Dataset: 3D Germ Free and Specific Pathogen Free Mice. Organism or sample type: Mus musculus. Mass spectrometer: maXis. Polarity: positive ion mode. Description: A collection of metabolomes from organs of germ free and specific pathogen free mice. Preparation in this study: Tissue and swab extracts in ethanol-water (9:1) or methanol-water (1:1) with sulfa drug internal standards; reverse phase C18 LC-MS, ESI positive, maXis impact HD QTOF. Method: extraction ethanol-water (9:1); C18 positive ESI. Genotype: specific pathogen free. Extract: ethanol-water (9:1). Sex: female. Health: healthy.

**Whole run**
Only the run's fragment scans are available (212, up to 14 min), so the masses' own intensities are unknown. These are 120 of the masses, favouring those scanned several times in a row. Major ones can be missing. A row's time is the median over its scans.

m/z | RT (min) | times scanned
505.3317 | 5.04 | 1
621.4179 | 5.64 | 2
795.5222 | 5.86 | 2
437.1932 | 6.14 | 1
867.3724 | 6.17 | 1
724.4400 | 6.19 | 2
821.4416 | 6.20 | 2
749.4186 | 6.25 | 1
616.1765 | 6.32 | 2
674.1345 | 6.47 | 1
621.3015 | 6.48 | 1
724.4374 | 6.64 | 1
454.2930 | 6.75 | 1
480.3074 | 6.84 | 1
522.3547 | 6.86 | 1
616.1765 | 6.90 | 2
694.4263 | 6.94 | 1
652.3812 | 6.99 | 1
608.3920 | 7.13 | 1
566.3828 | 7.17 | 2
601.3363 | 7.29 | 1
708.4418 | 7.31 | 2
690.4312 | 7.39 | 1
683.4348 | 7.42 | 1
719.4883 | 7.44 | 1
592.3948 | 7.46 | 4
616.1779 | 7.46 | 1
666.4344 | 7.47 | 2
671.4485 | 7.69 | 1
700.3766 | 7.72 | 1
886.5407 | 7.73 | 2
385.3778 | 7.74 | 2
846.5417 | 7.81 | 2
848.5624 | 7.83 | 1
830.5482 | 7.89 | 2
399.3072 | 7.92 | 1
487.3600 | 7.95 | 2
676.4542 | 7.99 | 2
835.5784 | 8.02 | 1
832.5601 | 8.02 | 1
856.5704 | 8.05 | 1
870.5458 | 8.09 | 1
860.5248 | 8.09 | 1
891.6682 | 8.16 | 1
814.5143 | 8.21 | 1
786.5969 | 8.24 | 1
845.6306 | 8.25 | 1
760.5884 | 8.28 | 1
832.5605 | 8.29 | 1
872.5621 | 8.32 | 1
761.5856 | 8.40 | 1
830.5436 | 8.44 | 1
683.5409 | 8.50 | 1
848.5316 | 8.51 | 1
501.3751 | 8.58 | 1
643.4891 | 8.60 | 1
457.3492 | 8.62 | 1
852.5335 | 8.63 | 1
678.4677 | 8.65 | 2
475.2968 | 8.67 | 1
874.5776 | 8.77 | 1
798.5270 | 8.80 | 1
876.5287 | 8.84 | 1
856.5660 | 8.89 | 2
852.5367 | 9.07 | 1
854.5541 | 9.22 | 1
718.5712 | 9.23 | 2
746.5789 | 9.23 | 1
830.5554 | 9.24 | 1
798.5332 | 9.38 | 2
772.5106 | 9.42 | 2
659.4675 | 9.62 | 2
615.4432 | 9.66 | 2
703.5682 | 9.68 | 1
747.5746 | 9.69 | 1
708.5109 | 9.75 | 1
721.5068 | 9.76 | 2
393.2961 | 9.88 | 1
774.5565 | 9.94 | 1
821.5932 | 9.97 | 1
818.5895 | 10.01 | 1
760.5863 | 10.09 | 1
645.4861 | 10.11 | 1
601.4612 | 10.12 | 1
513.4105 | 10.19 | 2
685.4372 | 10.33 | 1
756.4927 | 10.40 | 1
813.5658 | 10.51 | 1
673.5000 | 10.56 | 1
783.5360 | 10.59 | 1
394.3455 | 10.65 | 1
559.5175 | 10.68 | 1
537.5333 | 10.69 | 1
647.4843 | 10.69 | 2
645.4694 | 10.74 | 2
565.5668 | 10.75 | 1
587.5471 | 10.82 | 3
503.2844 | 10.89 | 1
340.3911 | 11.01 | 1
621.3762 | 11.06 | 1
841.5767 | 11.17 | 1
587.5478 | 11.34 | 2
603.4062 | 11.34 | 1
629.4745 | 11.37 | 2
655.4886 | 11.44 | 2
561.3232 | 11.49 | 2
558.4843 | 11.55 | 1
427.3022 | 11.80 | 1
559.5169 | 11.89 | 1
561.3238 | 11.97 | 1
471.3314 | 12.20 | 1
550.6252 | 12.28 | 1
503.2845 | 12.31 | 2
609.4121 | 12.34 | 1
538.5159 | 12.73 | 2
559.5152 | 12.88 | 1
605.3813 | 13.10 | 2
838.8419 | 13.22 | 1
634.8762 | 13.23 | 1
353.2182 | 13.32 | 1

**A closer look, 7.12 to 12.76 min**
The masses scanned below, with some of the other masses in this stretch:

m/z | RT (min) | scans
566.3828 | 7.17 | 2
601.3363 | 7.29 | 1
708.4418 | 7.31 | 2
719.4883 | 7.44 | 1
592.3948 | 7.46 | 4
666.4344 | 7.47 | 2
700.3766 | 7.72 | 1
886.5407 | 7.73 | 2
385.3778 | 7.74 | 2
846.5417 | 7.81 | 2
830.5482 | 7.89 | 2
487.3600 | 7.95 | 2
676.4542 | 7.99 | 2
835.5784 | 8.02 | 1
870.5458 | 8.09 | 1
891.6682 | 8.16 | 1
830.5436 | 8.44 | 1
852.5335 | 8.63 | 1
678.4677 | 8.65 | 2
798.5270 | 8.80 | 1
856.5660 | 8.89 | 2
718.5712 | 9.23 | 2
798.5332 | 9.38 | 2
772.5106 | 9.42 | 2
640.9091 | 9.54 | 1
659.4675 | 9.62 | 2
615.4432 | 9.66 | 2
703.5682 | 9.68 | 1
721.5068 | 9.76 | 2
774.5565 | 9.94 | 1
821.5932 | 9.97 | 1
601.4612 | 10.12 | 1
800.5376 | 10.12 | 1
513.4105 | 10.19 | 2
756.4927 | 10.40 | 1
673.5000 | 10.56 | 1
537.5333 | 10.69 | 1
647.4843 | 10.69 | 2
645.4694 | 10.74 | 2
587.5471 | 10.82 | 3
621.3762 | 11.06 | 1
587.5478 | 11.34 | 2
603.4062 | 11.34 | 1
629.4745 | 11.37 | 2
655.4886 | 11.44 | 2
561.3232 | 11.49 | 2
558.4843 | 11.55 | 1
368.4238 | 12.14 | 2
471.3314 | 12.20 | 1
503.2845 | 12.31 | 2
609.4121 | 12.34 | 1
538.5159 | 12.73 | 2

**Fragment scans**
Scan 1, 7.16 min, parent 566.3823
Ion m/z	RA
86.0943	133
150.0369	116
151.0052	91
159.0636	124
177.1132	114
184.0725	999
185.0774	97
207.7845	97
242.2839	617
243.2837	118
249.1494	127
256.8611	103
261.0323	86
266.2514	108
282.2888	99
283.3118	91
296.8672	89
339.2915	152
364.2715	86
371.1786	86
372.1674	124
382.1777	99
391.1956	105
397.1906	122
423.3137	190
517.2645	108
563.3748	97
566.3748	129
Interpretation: Ion formula C28H57NO8P+; adduct and structure open. This scan alone may not settle the call. Confidence 0.92.
Peak assignments:
566.3748: C28H57NO8P+ precursor
339.2915: C21H39O3+
249.1494: C15H21O3+
242.2839: C16H36N+

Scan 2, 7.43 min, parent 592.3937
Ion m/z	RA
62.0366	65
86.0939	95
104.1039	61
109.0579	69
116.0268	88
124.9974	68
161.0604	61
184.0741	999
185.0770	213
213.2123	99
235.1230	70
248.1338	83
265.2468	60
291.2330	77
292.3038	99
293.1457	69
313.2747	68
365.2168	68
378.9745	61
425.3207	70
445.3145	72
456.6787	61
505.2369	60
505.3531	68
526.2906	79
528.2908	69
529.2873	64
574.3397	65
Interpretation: Tentatively the lipid PC 22:1 (C30H58NO8P, [M+H]+). Confidence 0.57.
Peak assignments:
313.2747: C19H37O3+
291.2330: C19H31O2+
161.0604: C10H9O2+

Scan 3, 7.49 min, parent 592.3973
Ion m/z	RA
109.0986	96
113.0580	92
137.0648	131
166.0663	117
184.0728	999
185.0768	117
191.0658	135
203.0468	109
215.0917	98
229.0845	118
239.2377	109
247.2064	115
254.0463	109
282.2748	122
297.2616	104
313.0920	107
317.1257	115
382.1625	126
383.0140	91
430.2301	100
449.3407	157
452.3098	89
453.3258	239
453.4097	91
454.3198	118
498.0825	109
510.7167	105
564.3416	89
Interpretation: Ion formula probably C30H59NO8P+. Confidence 0.59. Likely class: Glycerophospholipids.
Peak assignments:
454.3198: C26H47O4P+•
453.3258: C29H43NO3+•
449.3407: C24H50O5P+
382.1625: C15H29NO8P+
247.2064: C17H27O+
239.2377: C16H31O+
215.0917: C10H15O5+
203.0468: C8H12O4P+

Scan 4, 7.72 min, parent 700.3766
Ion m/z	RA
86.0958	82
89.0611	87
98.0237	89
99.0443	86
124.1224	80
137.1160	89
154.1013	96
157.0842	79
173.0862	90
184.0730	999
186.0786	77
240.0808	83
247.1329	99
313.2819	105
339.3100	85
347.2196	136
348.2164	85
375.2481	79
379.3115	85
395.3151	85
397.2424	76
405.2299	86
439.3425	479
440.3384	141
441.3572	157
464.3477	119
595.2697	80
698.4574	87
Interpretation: By mass alone: 99.0443 C5H7O2+, 98.0237 C4H4NO2+, 86.0958 C5H12N+.

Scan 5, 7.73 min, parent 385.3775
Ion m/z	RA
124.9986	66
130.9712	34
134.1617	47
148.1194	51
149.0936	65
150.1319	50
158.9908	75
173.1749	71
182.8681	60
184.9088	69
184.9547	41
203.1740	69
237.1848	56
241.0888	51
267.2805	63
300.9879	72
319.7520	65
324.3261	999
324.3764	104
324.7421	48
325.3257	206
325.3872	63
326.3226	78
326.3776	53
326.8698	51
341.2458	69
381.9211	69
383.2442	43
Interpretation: Ion formula probably C23H49N2O2+. This scan alone may not settle the call. Confidence 0.79.
Peak assignments:
326.3776: C22H48N+ (loss of CHNO2)
324.3261: C21H42NO+ (loss of C2H7NO)
267.2805: C17H35N2+
Ranked candidates for C23H48N2O2 [M+H]+:
N,N-dimethyl-3-(octadecanoylamino)propan-1-amine oxide, CCCCCCCCCCCCCCCCCC(=O)NCCC[N+](C)(C)[O-]: 0.13
something else: 0.87

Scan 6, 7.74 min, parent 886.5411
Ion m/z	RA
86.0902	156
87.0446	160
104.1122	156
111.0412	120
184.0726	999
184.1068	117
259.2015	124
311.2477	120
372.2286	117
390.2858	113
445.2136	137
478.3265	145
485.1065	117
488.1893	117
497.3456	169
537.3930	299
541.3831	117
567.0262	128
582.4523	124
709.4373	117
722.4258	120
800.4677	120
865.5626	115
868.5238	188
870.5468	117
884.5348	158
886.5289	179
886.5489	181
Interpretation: Ion formula probably C46H81NO13P+. Confidence 0.78.
Peak assignments:
886.5489: C46H81NO13P+ precursor
800.4677: C41H71NO12P+ (loss of C5H10O)
722.4258: C35H65NO12P+
497.3456: C28H49O7+
488.1893: C18H35NO12P+
478.3265: C24H49NO6P+
390.2858: C20H40NO6+
372.2286: C19H35NO4P+
87.0446: C4H7O2+

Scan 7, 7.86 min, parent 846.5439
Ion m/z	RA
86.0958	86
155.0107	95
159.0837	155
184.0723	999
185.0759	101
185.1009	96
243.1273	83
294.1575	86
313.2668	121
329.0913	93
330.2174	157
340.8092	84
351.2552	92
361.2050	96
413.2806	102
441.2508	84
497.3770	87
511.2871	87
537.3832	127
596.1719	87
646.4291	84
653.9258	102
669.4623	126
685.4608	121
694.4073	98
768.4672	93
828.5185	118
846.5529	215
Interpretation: Ion formula probably C44H81NO12P+. This scan alone may not settle the call. Confidence 0.85.
Peak assignments:
846.5529: C44H81NO12P+ precursor
828.5185: C44H77O12P+•
669.4623: C41H66O5P+
646.4291: C30H65NO11P+
511.2871: C27H43O9+
497.3770: C29H54O4P+
413.2806: C23H42O4P+
330.2174: C17H33NO3P+
155.0107: C3H8O5P+
86.0958: C5H12N+

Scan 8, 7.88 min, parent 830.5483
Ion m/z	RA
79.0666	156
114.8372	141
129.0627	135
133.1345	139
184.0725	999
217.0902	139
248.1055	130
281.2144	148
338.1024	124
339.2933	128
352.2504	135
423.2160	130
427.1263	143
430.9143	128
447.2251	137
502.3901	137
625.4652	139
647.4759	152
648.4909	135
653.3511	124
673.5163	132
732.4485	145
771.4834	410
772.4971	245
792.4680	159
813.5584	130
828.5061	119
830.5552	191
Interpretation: Ion formula probably C44H81NO11P+. This scan alone may not settle the call. Confidence 0.73.
Peak assignments:
830.5552: C44H81NO11P+ precursor
771.4834: C41H72O11P+ (loss of C3H9N)
732.4485: C37H67NO11P+ (loss of C7H14)
673.5163: C38H74O7P+
625.4652: C36H65O8+
502.3901: C31H52NO4+
352.2504: C20H34NO4+
339.2933: C24H37N+•
338.1024: C19H16NO5+
281.2144: C20H27N+•

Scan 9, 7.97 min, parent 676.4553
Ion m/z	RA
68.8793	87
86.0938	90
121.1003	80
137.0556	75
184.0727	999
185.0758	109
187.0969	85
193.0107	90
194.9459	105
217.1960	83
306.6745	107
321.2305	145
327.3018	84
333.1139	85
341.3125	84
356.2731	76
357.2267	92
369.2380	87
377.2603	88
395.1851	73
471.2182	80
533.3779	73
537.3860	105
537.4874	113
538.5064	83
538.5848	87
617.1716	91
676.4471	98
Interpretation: Ion formula probably C35H67NO9P+. Confidence 0.74. Likely class: Glycerophospholipids.
Peak assignments:
676.4471: C35H67NO9P+ precursor
537.4874: C34H65O4+
533.3779: C32H54O4P+
395.1851: C17H32O8P+
369.2380: C17H38O6P+
357.2267: C19H33O6+
321.2305: C19H31NO3+•
217.1960: C16H25+
193.0107: C2H10O8P+
187.0969: C9H15O4+
121.1003: C9H13+

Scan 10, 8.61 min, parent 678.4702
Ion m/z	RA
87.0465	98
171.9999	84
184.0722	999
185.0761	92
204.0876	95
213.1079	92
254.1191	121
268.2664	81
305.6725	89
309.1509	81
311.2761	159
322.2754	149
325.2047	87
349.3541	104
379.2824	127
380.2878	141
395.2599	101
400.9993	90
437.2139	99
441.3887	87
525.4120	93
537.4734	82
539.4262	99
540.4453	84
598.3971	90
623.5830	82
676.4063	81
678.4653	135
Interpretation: Ion formula probably C35H69NO9P+. This scan alone may not settle the call. Confidence 0.79.
Peak assignments:
678.4653: C35H69NO9P+ precursor
525.4120: C31H57O6+
379.2824: C23H39O4+
322.2754: C20H36NO2+
254.1191: C16H16NO2+
204.0876: C8H14NO5+
171.9999: C2H7NO6P+

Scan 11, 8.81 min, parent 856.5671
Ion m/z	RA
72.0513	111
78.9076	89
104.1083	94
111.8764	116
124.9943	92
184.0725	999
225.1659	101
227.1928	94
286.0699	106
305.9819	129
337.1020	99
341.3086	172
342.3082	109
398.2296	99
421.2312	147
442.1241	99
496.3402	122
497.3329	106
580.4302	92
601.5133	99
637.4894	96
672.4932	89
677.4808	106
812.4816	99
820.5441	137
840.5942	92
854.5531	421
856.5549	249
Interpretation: Ion formula probably C46H83NO11P+. Confidence 0.80.
Peak assignments:
820.5441: C46H79NO9P+ (loss of 2 H2O)
580.4302: C30H63NO7P+
496.3402: C24H51NO7P+
398.2296: C17H37NO7P+
341.3086: C24H39N+•

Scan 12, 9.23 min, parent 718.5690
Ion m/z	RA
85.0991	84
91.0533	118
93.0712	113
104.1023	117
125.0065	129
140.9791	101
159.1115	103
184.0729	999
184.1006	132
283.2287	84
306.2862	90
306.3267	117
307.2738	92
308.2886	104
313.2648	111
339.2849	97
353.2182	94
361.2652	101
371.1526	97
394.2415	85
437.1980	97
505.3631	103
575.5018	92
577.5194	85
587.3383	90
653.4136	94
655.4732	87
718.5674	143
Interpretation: Tentatively the lipid PC O-32:1 (C40H80NO7P, [M+H]+). This scan alone may not settle the call. Confidence 0.65.
Peak assignments:
718.5674: C40H81NO7P+ precursor
577.5194: C37H69O4+
575.5018: C37H67O4+
505.3631: C27H54O6P+
91.0533: C7H7+

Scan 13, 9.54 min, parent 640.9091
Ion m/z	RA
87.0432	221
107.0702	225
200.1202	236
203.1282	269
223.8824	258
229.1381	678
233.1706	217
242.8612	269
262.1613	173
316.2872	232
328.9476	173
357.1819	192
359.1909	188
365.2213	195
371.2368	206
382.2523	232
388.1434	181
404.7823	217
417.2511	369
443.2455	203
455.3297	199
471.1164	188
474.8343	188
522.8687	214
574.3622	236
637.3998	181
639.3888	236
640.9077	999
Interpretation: By mass alone: 107.0702 C4H11O3+, 87.0432 C4H7O2+.

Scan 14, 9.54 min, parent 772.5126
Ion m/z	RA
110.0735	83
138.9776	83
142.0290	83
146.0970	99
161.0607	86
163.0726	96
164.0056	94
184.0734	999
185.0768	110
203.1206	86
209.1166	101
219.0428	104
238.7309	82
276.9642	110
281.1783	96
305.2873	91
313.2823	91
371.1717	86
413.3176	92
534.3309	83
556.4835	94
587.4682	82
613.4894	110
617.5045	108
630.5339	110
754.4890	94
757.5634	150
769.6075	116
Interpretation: Probably PS 35:3, C41H74NO10P, as [M+H]+. Confidence 0.74.
Peak assignments:
617.5045: C39H70O3P+
587.4682: C37H63O5+
556.4835: C33H67NO3P+
413.3176: C24H46O3P+
209.1166: C12H17O3+
146.0970: C10H12N+

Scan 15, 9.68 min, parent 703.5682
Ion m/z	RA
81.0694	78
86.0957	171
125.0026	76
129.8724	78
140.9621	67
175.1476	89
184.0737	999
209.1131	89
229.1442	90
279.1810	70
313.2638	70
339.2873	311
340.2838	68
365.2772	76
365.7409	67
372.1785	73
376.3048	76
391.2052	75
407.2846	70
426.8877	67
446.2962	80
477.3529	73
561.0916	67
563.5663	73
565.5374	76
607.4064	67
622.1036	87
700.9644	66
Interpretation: By mass alone: 86.0957 C5H12N+, 81.0694 C6H9+.

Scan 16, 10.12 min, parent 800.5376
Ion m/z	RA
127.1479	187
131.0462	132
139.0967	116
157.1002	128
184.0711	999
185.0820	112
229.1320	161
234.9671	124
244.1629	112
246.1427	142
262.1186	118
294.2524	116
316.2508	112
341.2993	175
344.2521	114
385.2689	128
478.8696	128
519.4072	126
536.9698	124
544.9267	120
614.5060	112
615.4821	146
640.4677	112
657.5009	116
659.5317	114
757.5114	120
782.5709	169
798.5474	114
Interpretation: By mass alone: 127.1479 C9H19+.

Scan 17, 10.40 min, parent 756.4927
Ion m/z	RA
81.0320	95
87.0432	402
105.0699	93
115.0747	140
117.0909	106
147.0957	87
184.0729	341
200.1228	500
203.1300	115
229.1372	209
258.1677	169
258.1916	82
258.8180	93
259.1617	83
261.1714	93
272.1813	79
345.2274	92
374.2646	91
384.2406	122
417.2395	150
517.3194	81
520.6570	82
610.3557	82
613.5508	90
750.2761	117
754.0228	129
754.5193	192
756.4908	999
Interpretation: By mass alone: 105.0699 C8H9+, 87.0432 C4H7O2+.

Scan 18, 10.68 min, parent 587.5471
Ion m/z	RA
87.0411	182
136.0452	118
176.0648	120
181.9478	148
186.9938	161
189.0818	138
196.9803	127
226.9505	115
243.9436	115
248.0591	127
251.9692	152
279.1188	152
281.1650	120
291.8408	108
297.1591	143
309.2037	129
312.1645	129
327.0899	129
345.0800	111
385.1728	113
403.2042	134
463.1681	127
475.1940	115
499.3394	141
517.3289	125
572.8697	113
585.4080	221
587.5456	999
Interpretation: Ion formula probably C36H72N2NaO2+. This ion alone may not settle the call. Some main peaks are unassigned, so the spectrum may be mixed.

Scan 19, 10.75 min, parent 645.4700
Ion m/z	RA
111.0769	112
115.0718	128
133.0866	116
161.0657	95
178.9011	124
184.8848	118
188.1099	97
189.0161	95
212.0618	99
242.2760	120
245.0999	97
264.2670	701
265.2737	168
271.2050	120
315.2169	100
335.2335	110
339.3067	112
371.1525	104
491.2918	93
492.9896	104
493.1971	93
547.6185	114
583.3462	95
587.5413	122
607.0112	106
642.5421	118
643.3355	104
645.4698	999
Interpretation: Ion formula probably C37H66NaO7+. This scan alone may not settle the call. Some main peaks are unassigned, so the spectrum may be mixed.

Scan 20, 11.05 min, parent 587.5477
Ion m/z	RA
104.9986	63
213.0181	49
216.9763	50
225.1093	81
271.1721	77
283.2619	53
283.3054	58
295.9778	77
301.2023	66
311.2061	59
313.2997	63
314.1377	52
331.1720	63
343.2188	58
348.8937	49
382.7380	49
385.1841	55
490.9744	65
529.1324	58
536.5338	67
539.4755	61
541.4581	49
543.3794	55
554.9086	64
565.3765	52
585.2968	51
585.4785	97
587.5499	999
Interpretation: Ion formula probably C36H72N2NaO2+. This ion alone may not settle the call.

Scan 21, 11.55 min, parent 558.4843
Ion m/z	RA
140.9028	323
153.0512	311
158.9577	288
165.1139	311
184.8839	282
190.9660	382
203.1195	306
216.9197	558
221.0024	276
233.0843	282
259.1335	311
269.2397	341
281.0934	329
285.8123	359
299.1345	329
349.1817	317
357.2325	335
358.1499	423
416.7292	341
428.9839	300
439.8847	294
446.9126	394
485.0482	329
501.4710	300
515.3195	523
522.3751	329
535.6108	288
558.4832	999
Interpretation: Ion formula probably C34H65NNaO3+. This ion alone may not settle the call. Some main peaks are unassigned, so the spectrum may be mixed.

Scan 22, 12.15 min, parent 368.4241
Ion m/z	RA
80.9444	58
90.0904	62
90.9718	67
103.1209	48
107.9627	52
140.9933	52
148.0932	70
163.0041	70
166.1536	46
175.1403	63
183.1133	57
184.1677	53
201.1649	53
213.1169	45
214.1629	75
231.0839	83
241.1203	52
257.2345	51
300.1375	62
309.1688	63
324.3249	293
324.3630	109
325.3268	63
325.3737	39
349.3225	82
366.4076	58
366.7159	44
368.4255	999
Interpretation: Ion formula probably C25H54N+.

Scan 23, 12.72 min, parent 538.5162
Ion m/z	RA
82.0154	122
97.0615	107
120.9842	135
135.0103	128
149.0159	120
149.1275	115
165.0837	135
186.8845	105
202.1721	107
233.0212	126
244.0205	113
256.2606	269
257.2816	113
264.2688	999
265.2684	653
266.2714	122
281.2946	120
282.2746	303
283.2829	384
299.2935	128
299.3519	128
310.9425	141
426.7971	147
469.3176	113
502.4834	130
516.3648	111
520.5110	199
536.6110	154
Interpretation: Tentatively the lipid Cer 34:1;O2 (C34H67NO3, [M+H]+). Some main peaks are unassigned, so the spectrum may be mixed.

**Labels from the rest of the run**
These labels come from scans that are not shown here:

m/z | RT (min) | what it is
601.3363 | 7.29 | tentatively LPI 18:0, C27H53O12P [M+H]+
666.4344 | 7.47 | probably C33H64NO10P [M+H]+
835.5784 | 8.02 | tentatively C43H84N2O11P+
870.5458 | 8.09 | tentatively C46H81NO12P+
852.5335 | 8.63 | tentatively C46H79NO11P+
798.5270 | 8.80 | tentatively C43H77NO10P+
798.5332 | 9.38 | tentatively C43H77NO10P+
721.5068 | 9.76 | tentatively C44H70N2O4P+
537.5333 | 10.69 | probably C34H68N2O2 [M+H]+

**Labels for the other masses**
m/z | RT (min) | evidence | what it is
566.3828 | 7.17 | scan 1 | probably C28H57NO8P+
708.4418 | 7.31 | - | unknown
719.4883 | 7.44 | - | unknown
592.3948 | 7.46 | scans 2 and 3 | tentatively PC 22:1, C30H58NO8P [M+H]+
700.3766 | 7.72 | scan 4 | unknown
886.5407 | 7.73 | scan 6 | tentatively C46H81NO13P+
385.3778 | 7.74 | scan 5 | tentatively C23H49N2O2+
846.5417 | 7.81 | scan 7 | tentatively C44H81NO12P+
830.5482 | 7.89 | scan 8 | tentatively C44H81NO11P+
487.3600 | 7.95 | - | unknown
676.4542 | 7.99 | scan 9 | tentatively C35H67NO9P+
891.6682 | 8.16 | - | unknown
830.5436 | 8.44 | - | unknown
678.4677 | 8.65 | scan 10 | tentatively C35H69NO9P+
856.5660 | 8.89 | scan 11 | tentatively C46H83NO11P+
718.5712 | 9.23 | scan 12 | tentatively PC O-32:1, C40H80NO7P [M+H]+
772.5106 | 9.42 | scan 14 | likely PS 35:3, C41H74NO10P [M+H]+
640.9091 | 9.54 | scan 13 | unknown
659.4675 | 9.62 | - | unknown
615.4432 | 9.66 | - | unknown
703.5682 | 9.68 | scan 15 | unknown
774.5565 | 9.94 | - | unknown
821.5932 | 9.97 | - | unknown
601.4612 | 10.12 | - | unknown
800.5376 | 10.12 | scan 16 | unknown
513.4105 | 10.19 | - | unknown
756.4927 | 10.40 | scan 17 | unknown
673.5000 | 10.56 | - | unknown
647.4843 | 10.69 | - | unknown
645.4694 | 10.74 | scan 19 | tentatively C37H66NaO7+ (the spectrum may be mixed)
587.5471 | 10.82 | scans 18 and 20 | tentatively C36H72N2NaO2+ (the spectrum may be mixed)
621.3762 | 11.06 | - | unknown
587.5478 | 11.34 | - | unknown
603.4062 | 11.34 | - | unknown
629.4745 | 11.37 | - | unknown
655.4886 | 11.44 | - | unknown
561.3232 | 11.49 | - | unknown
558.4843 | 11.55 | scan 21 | tentatively C34H65NNaO3+ (the spectrum may be mixed)
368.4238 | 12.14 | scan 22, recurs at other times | tentatively C25H54N+ (perhaps background, or a peak's tail)
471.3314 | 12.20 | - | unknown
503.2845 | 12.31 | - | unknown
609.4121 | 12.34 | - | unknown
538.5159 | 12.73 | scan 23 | tentatively Cer 34:1;O2, C34H67NO3 [M+H]+ (the spectrum may be mixed)